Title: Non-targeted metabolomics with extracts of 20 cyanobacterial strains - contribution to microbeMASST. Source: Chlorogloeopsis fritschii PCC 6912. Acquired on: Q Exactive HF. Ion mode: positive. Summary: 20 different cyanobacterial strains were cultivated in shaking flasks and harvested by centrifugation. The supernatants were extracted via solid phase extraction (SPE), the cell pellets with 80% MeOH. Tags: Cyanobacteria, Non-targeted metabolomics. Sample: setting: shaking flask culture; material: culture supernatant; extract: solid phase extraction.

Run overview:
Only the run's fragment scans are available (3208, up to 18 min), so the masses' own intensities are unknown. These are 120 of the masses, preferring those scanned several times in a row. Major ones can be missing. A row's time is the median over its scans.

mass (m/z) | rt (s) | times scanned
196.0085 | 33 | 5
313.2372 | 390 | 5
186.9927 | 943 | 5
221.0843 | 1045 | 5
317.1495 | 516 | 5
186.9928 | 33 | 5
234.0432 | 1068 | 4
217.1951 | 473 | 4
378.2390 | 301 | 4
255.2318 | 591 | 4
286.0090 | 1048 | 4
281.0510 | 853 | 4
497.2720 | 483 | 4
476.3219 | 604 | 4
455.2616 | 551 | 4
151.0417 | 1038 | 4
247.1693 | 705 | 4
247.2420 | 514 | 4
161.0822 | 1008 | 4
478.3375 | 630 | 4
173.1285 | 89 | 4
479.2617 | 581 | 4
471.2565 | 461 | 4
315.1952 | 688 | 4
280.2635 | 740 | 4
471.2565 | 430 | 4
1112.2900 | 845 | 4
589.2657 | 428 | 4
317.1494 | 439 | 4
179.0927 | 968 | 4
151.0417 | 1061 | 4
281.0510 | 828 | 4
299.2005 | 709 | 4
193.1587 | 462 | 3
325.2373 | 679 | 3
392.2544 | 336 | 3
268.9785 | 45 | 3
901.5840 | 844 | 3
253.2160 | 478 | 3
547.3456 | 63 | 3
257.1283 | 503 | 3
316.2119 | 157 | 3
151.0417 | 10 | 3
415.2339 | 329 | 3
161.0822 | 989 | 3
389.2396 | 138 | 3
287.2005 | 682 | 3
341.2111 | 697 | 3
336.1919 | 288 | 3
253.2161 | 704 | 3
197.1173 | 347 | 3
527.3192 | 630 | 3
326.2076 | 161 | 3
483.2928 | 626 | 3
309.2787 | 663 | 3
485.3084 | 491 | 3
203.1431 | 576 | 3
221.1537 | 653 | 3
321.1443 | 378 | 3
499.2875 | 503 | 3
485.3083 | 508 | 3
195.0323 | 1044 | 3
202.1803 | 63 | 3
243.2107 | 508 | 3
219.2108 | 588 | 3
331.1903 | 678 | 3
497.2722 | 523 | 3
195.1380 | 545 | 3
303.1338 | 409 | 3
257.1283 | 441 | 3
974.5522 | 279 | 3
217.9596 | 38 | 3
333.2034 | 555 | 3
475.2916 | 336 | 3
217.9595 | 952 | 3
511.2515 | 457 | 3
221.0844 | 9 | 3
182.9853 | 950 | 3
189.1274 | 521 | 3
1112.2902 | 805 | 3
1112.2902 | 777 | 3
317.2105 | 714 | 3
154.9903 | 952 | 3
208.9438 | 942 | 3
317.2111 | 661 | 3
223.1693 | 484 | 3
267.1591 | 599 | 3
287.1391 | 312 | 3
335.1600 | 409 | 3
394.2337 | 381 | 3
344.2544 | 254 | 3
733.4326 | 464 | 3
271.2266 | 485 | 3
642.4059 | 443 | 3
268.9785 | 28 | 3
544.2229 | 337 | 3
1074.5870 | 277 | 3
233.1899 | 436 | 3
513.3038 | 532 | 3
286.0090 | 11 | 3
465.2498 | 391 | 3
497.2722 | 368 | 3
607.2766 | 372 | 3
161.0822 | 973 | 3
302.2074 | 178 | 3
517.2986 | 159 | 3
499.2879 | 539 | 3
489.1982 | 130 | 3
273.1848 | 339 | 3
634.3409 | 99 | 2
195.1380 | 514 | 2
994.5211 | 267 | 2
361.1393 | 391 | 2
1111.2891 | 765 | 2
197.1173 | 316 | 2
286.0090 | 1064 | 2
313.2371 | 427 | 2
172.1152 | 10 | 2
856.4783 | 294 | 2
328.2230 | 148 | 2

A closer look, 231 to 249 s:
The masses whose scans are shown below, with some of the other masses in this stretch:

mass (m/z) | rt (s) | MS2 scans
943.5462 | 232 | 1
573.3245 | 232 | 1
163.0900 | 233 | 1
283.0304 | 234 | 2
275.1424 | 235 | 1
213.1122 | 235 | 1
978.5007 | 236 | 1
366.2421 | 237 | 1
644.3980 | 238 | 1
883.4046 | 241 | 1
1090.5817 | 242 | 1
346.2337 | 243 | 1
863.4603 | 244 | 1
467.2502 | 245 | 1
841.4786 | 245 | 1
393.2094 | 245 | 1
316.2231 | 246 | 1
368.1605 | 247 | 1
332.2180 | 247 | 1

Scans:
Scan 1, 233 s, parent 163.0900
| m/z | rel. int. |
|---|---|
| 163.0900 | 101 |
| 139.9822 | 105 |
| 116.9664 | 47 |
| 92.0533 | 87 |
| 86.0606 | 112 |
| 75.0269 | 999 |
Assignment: The ion is C6H15N2OS+. Estimated probability 1.00. Likely class: Carboxylic acids and derivatives.
Peaks:
75.0269 C3H7S+ loss of C3H8N2O
86.0606 C4H8NO+ loss of C2H7NS
92.0533 C3H10NS+ loss of C3H5NO
163.0900 precursor

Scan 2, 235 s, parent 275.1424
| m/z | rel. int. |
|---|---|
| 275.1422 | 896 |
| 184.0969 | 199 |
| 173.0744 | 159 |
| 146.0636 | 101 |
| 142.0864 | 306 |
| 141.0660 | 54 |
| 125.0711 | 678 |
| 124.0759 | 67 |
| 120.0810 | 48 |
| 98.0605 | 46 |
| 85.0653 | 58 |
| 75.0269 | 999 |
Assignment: The ion is C12H23N2O3S+. Estimated probability 0.95. Likely class: Carboxylic acids and derivatives.
Peaks:
75.0269 C3H7S+
85.0653 C5H9O+ loss of C7H14N2O2S
98.0605 C5H8NO+ loss of C7H15NO2S
120.0810 C8H10N+
124.0759 C7H10NO+ loss of C5H13NO2S
125.0711 C6H9N2O+ loss of C6H14O2S
141.0660 C6H9N2O2+ loss of C6H14OS
142.0864 C7H12NO2+ loss of C5H11NOS
146.0636 C6H12NOS+ loss of C6H11NO2
173.0744 C7H13N2OS+ loss of C5H10O2
184.0969 C9H14NO3+ loss of C3H9NS
275.1422 precursor

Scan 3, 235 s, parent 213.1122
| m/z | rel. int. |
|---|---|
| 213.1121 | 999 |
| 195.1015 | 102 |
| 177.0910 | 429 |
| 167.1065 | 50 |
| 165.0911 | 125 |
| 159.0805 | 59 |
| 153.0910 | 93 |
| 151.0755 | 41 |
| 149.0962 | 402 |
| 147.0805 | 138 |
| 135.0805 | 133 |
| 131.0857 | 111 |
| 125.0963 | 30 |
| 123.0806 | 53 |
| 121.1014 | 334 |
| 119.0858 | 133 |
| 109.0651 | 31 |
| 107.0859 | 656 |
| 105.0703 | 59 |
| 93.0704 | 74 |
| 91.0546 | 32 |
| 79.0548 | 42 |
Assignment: Likely formula C11H16O4 ([M+H]+, ion C11H17O4+). Estimated probability 0.90.
Peaks:
79.0548 C6H7+ loss of C5H10O4
91.0546 C7H7+ loss of C4H10O4
93.0704 C7H9+ loss of C4H8O4
105.0703 C8H9+ loss of C3H8O4
107.0859 C8H11+ loss of C3H6O4
109.0651 C7H9O+ loss of C4H8O3
119.0858 C9H11+ loss of C2H6O4
121.1014 C9H13+ loss of C2H4O4
123.0806 C8H11O+ loss of C3H6O3
125.0963 C8H13O+ loss of C3H4O3
131.0857 C10H11+
135.0805 C9H11O+ loss of C2H6O3
147.0805 C10H11O+
149.0962 C10H13O+ loss of CH2O2 + H2O
151.0755 C9H11O2+ loss of C2H6O2
153.0910 C9H13O2+ loss of C2H4O2
159.0805 C11H11O+ loss of 3 H2O
165.0911 C10H13O2+ loss of CH4O2
167.1065 C10H15O2+ loss of CH2O2
177.0910 C11H13O2+ loss of 2 H2O
195.1015 C11H15O3+ loss of H2O
213.1121 precursor

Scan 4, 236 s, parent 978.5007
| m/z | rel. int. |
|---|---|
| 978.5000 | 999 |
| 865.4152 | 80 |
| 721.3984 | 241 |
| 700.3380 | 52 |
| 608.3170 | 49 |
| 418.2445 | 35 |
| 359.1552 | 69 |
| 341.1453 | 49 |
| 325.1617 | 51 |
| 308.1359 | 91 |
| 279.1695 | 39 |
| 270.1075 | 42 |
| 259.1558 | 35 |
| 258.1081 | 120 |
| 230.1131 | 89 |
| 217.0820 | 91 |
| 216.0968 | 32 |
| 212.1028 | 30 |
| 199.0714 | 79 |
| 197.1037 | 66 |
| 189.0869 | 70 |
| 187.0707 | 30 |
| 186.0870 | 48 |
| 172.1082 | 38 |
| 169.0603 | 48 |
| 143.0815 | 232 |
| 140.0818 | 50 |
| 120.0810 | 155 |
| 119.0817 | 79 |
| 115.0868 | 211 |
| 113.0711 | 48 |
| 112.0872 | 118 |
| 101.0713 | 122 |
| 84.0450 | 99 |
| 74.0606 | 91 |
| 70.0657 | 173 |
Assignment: Fragments with one fitting formula: 172.1082 C7H14N3O2+, 143.0815 C6H11N2O2+, 140.0818 C6H10N3O+, 120.0810 C8H10N+, 119.0817 C4H11N2O2+, 115.0868 C5H11N2O+, 113.0711 C5H9N2O+, 112.0872 C5H10N3+, 101.0713 C4H9N2O+, 84.0450 C4H6NO+, 74.0606 C3H8NO+, 70.0657 C4H8N+. Commonly read as 120.0810 (phenylalanine immonium), 84.0450 (glutamate or glutamine fragment), 70.0657 (proline immonium), though other structures fit.

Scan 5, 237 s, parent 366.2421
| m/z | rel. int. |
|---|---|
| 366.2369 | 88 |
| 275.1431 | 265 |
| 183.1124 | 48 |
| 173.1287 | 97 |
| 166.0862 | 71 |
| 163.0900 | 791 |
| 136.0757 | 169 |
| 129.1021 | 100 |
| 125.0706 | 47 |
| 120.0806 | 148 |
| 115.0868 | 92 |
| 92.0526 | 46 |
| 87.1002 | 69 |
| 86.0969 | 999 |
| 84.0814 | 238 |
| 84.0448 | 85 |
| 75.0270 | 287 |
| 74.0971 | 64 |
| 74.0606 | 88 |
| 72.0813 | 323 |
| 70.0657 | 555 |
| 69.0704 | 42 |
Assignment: Fragments with one fitting formula: 173.1287 C8H17N2O2+, 136.0757 C8H10NO+, 129.1021 C6H13N2O+, 115.0868 C5H11N2O+, 86.0969 C5H12N+, 84.0814 C5H10N+, 84.0448 C4H6NO+, 74.0971 C4H12N+, 74.0606 C3H8NO+, 72.0813 C4H10N+, 70.0657 C4H8N+. Commonly read as 136.0757 (tyrosine immonium), 86.0969 (leucine or isoleucine immonium), 84.0814 (lysine or pipecolate immonium), though other structures fit.

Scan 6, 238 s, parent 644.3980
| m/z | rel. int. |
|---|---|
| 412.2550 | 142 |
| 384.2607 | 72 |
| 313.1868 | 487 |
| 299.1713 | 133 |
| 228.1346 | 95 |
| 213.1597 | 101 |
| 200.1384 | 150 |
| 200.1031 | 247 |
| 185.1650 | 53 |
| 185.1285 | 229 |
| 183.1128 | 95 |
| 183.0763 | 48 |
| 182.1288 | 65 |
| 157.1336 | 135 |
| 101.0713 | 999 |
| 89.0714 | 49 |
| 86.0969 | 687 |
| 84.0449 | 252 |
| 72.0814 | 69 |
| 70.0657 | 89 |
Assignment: Likely formula C29H53N7O9 ([M+H]+, ion C29H54N7O9+). Estimated probability 0.96. Likely class: Carboxylic acids and derivatives.
Peaks:
70.0657 C4H8N+
72.0814 C4H10N+
84.0449 C4H6NO+
86.0969 C5H12N+
89.0714 C3H9N2O+
101.0713 C4H9N2O+
157.1336 C8H17N2O+
182.1288 C9H16N3O+
183.0763 C8H11N2O3+
183.1128 C9H15N2O2+
185.1285 C9H17N2O2+
185.1650 C10H21N2O+
200.1031 C8H14N3O3+
213.1597 C11H21N2O2+
228.1346 C10H18N3O3+
313.1868 C13H29O8+
412.2550 C18H38NO9+

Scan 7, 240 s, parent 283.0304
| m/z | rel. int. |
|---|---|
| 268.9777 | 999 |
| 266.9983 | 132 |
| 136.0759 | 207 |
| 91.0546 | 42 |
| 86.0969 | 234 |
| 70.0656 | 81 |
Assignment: Reads as inorganic or metal-containing ion. Estimated probability 0.80.

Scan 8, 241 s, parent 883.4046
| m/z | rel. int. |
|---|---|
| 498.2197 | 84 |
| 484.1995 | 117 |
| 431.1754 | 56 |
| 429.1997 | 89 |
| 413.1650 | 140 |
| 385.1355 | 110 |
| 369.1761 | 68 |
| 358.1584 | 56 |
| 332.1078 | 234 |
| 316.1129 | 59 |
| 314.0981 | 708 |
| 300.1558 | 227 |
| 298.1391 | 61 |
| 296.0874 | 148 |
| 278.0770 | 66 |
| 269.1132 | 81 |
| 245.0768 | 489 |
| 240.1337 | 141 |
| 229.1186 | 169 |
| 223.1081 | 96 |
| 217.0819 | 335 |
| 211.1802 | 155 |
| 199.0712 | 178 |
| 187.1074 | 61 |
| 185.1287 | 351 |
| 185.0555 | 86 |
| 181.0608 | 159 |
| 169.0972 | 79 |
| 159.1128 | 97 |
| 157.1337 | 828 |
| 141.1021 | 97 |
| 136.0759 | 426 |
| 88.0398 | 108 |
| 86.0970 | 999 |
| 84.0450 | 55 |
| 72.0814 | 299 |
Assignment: Fragments with one fitting formula: 169.0972 C8H13N2O2+, 159.1128 C7H15N2O2+, 157.1337 C8H17N2O+, 136.0759 C8H10NO+, 88.0398 C3H6NO2+, 86.0970 C5H12N+, 84.0450 C4H6NO+, 72.0814 C4H10N+. Commonly read as 136.0759 (tyrosine immonium), 86.0970 (leucine or isoleucine immonium), though other structures fit.

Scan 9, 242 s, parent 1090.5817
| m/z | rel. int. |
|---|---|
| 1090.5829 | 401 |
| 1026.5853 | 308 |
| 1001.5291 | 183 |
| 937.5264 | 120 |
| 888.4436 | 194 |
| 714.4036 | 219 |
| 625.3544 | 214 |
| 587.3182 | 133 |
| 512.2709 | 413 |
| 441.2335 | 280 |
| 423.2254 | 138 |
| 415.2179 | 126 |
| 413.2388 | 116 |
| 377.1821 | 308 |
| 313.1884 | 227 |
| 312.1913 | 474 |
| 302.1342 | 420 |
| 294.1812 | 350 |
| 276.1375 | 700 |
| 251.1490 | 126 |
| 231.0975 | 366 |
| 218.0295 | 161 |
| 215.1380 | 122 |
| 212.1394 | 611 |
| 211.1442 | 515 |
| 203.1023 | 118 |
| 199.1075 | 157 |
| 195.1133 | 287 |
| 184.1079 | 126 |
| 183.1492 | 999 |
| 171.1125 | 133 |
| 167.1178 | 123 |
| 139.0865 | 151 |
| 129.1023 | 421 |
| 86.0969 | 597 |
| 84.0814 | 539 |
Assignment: Fragments with one fitting formula: 129.1023 C6H13N2O+, 86.0969 C5H12N+, 84.0814 C5H10N+. Commonly read as 86.0969 (leucine or isoleucine immonium), 84.0814 (lysine or pipecolate immonium), though other structures fit.

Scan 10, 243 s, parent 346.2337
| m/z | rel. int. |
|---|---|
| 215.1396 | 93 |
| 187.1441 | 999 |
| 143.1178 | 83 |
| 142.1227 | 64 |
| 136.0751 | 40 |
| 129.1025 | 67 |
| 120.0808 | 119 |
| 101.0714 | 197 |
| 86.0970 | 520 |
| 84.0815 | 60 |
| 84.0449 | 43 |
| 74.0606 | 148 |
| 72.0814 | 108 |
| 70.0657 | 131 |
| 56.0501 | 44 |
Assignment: Likely formula C16H31N3O5 ([M+H]+, ion C16H32N3O5+). Estimated probability 0.97. Likely class: Polypeptides.
Candidates for C16H31N3O5 [M+H]+, with the chance of each:
Thr-Ile-Ile, CCC(C)C(NC(=O)C(NC(=O)C(N)C(C)O)C(C)CC)C(=O)O (13%)
Thr-Ile-Leu, CCC(C)C(NC(=O)C(N)C(C)O)C(=O)NC(CC(C)C)C(=O)O (7%)
Thr-Leu-Ile, CCC(C)C(NC(=O)C(CC(C)C)NC(=O)C(N)C(C)O)C(=O)O (5%)
not listed (75%)
Peaks:
56.0501 C3H6N+
70.0657 C4H8N+
72.0814 C4H10N+
74.0606 C3H8NO+
84.0449 C4H6NO+
84.0815 C5H10N+
86.0970 C5H12N+
101.0714 C4H9N2O+
120.0808 C8H10N+
129.1025 C6H13N2O+
136.0751 C8H10NO+
142.1227 C8H16NO+
143.1178 C7H15N2O+
187.1441 C9H19N2O2+ loss of C7H13NO3
215.1396 C10H19N2O3+ loss of C6H13NO2

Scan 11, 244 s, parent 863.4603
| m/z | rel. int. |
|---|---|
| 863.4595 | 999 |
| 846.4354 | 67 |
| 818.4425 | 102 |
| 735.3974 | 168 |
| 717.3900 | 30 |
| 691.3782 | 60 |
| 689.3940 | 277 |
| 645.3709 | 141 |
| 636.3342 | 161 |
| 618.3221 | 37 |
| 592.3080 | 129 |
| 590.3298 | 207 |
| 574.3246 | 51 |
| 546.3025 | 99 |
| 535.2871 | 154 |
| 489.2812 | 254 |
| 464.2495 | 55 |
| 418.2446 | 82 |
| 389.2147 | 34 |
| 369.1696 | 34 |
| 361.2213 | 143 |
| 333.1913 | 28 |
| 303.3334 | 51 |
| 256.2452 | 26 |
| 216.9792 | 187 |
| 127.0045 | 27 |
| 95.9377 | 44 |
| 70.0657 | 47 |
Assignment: Mass differences fit NH3 to 846.4354, CH3NO to 818.4425. Fragments with one fitting formula: 70.0657 C4H8N+. Commonly read as 70.0657 (proline immonium), though other structures fit.

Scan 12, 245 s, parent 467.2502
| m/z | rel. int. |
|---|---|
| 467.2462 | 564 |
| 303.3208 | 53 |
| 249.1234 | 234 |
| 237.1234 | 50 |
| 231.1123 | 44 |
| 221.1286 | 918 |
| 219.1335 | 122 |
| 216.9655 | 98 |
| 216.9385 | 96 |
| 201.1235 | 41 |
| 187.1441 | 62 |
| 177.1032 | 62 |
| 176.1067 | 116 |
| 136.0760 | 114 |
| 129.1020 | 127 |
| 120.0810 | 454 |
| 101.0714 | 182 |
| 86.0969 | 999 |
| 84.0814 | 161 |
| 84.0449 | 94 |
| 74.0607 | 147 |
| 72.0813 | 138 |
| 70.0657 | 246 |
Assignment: Formula candidates: C22H35N4O7+ 0.17. Fragments with one fitting formula: 136.0760 C8H10NO+, 120.0810 C8H10N+, 101.0714 C4H9N2O+, 86.0969 C5H12N+, 84.0814 C5H10N+, 84.0449 C4H6NO+, 74.0607 C3H8NO+, 72.0813 C4H10N+, 70.0657 C4H8N+. Commonly read as 120.0810 (phenylalanine immonium), 86.0969 (leucine or isoleucine immonium), 84.0814 (lysine or pipecolate immonium), though other structures fit.

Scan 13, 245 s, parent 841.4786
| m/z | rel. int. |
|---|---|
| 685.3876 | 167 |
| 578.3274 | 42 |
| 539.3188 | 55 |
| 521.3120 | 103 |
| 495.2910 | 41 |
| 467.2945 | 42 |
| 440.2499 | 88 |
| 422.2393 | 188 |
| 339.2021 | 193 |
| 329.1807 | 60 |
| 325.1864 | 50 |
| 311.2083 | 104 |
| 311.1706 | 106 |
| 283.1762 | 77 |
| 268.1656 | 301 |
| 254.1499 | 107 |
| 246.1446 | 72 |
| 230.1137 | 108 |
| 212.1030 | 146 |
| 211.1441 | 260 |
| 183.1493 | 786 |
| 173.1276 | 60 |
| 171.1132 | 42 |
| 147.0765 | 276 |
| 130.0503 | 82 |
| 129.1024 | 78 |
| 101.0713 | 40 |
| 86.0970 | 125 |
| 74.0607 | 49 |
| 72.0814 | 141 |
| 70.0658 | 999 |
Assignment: Fragments with one fitting formula: 147.0765 C5H11N2O3+, 130.0503 C5H8NO3+, 129.1024 C6H13N2O+, 86.0970 C5H12N+, 72.0814 C4H10N+, 70.0658 C4H8N+. Commonly read as 70.0658 (proline immonium), though other structures fit.

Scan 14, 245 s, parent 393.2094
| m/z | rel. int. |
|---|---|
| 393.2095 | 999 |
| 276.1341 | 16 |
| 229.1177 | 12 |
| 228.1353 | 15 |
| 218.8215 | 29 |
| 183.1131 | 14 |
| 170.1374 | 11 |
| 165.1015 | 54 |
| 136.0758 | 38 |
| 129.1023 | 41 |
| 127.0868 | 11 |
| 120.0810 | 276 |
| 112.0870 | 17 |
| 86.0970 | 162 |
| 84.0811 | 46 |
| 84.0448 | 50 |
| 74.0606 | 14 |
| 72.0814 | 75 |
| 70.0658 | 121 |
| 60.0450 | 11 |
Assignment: Formula candidates: C14H29N6O7+ 0.68. Top candidate: [M+H]+ of C14H28N6O7. Assuming C14H29N6O7+: fragments: 228.1353 C10H18N3O3+, 183.1131 C9H15N2O2+, 136.0758 C8H10NO+, 129.1023 C6H13N2O+, 127.0868 C6H11N2O+, 120.0810 C8H10N+, 112.0870 C5H10N3+, 86.0970 C5H12N+, 84.0811 C5H10N+, 84.0448 C4H6NO+, 74.0606 C3H8NO+, 72.0814 C4H10N+, 70.0658 C4H8N+, 60.0450 C2H6NO+.

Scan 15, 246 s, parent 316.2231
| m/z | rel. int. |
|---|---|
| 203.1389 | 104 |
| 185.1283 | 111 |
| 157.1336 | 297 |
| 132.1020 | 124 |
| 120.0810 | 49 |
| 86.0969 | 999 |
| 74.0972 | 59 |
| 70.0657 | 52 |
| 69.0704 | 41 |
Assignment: Likely formula C15H29N3O4 ([M+H]+, ion C15H30N3O4+). Estimated probability 0.98.
Candidates for C15H29N3O4 [M+H]+, with the chance of each:
Leu-Ala-Leu, CC(C)CC(N)C(=O)NC(C)C(=O)NC(CC(C)C)C(=O)O (13%)
not listed (87%)
Peaks:
69.0704 C5H9+
70.0657 C4H8N+
74.0972 C4H12N+
86.0969 C5H12N+
120.0810 C8H10N+
132.1020 C6H14NO2+ loss of C9H16N2O2
157.1336 C8H17N2O+ loss of C7H13NO3
185.1283 C9H17N2O2+ loss of C6H13NO2
203.1389 C9H19N2O3+ loss of C6H11NO

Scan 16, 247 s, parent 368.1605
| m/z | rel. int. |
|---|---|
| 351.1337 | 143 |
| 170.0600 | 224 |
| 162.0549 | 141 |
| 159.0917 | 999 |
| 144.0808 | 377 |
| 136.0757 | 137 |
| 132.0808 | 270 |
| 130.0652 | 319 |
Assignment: Likely Tryptophyltyrosine, NC(Cc1c[nH]c2ccccc12)C(=O)NC(Cc1ccc(O)cc1)C(=O)O or a close isomer (C20H21N3O4, [M+H]+). Estimated probability 0.72. Likely class: Carboxylic acids and derivatives.
Peaks:
130.0652 C9H8N+
132.0808 C9H10N+
136.0757 C8H10NO+
144.0808 C10H10N+
159.0917 C10H11N2+
162.0549 C9H8NO2+
170.0600 C11H8NO+ loss of C9H14N2O3

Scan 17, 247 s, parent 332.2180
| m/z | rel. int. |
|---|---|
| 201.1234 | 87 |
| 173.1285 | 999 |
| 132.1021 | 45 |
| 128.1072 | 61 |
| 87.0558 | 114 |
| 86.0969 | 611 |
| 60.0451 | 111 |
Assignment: Likely formula C15H29N3O5 ([M+H]+, ion C15H30N3O5+). Estimated probability 1.00. Likely class: Carboxylic acids and derivatives.
Candidates for C15H29N3O5 [M+H]+, with the chance of each:
Ser-Ile-Ile, CCC(C)C(NC(=O)C(NC(=O)C(N)CO)C(C)CC)C(=O)O (16%)
Ser-Ile-Leu, CCC(C)C(NC(=O)C(N)CO)C(=O)NC(CC(C)C)C(=O)O (10%)
Ser-Leu-Leu, CC(C)CC(NC(=O)C(CC(C)C)NC(=O)C(N)CO)C(=O)O (4%)
Ser-Leu-Ile, CCC(C)C(NC(=O)C(CC(C)C)NC(=O)C(N)CO)C(=O)O (4%)
not listed (66%)
Peaks:
60.0451 C2H6NO+
86.0969 C5H12N+
87.0558 C3H7N2O+
128.1072 C7H14NO+
132.1021 C6H14NO2+
173.1285 C8H17N2O2+ loss of C7H13NO3
201.1234 C9H17N2O3+ loss of C6H13NO2

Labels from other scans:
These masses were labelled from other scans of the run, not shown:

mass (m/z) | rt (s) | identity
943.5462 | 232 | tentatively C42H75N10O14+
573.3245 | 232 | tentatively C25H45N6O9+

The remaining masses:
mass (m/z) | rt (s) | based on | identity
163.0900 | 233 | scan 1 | C6H15N2OS+
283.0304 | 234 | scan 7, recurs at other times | probably an inorganic or metal-containing ion (perhaps background, or a peak's tail)
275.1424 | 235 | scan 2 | C12H23N2O3S+
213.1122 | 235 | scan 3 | probably C11H16O4 [M+H]+
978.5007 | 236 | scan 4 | no label
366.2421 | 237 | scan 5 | no label
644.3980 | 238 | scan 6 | probably C29H53N7O9 [M+H]+
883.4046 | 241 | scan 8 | no label
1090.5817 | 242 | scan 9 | no label
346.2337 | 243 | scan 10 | probably C16H31N3O5 [M+H]+
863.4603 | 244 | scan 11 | no label
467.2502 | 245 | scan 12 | no label
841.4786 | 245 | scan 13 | no label
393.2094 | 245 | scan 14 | no label
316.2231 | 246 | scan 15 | probably C15H29N3O4 [M+H]+
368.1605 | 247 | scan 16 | likely Tryptophyltyrosine or an isomer, C20H21N3O4 [M+H]+
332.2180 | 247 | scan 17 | probably C15H29N3O5 [M+H]+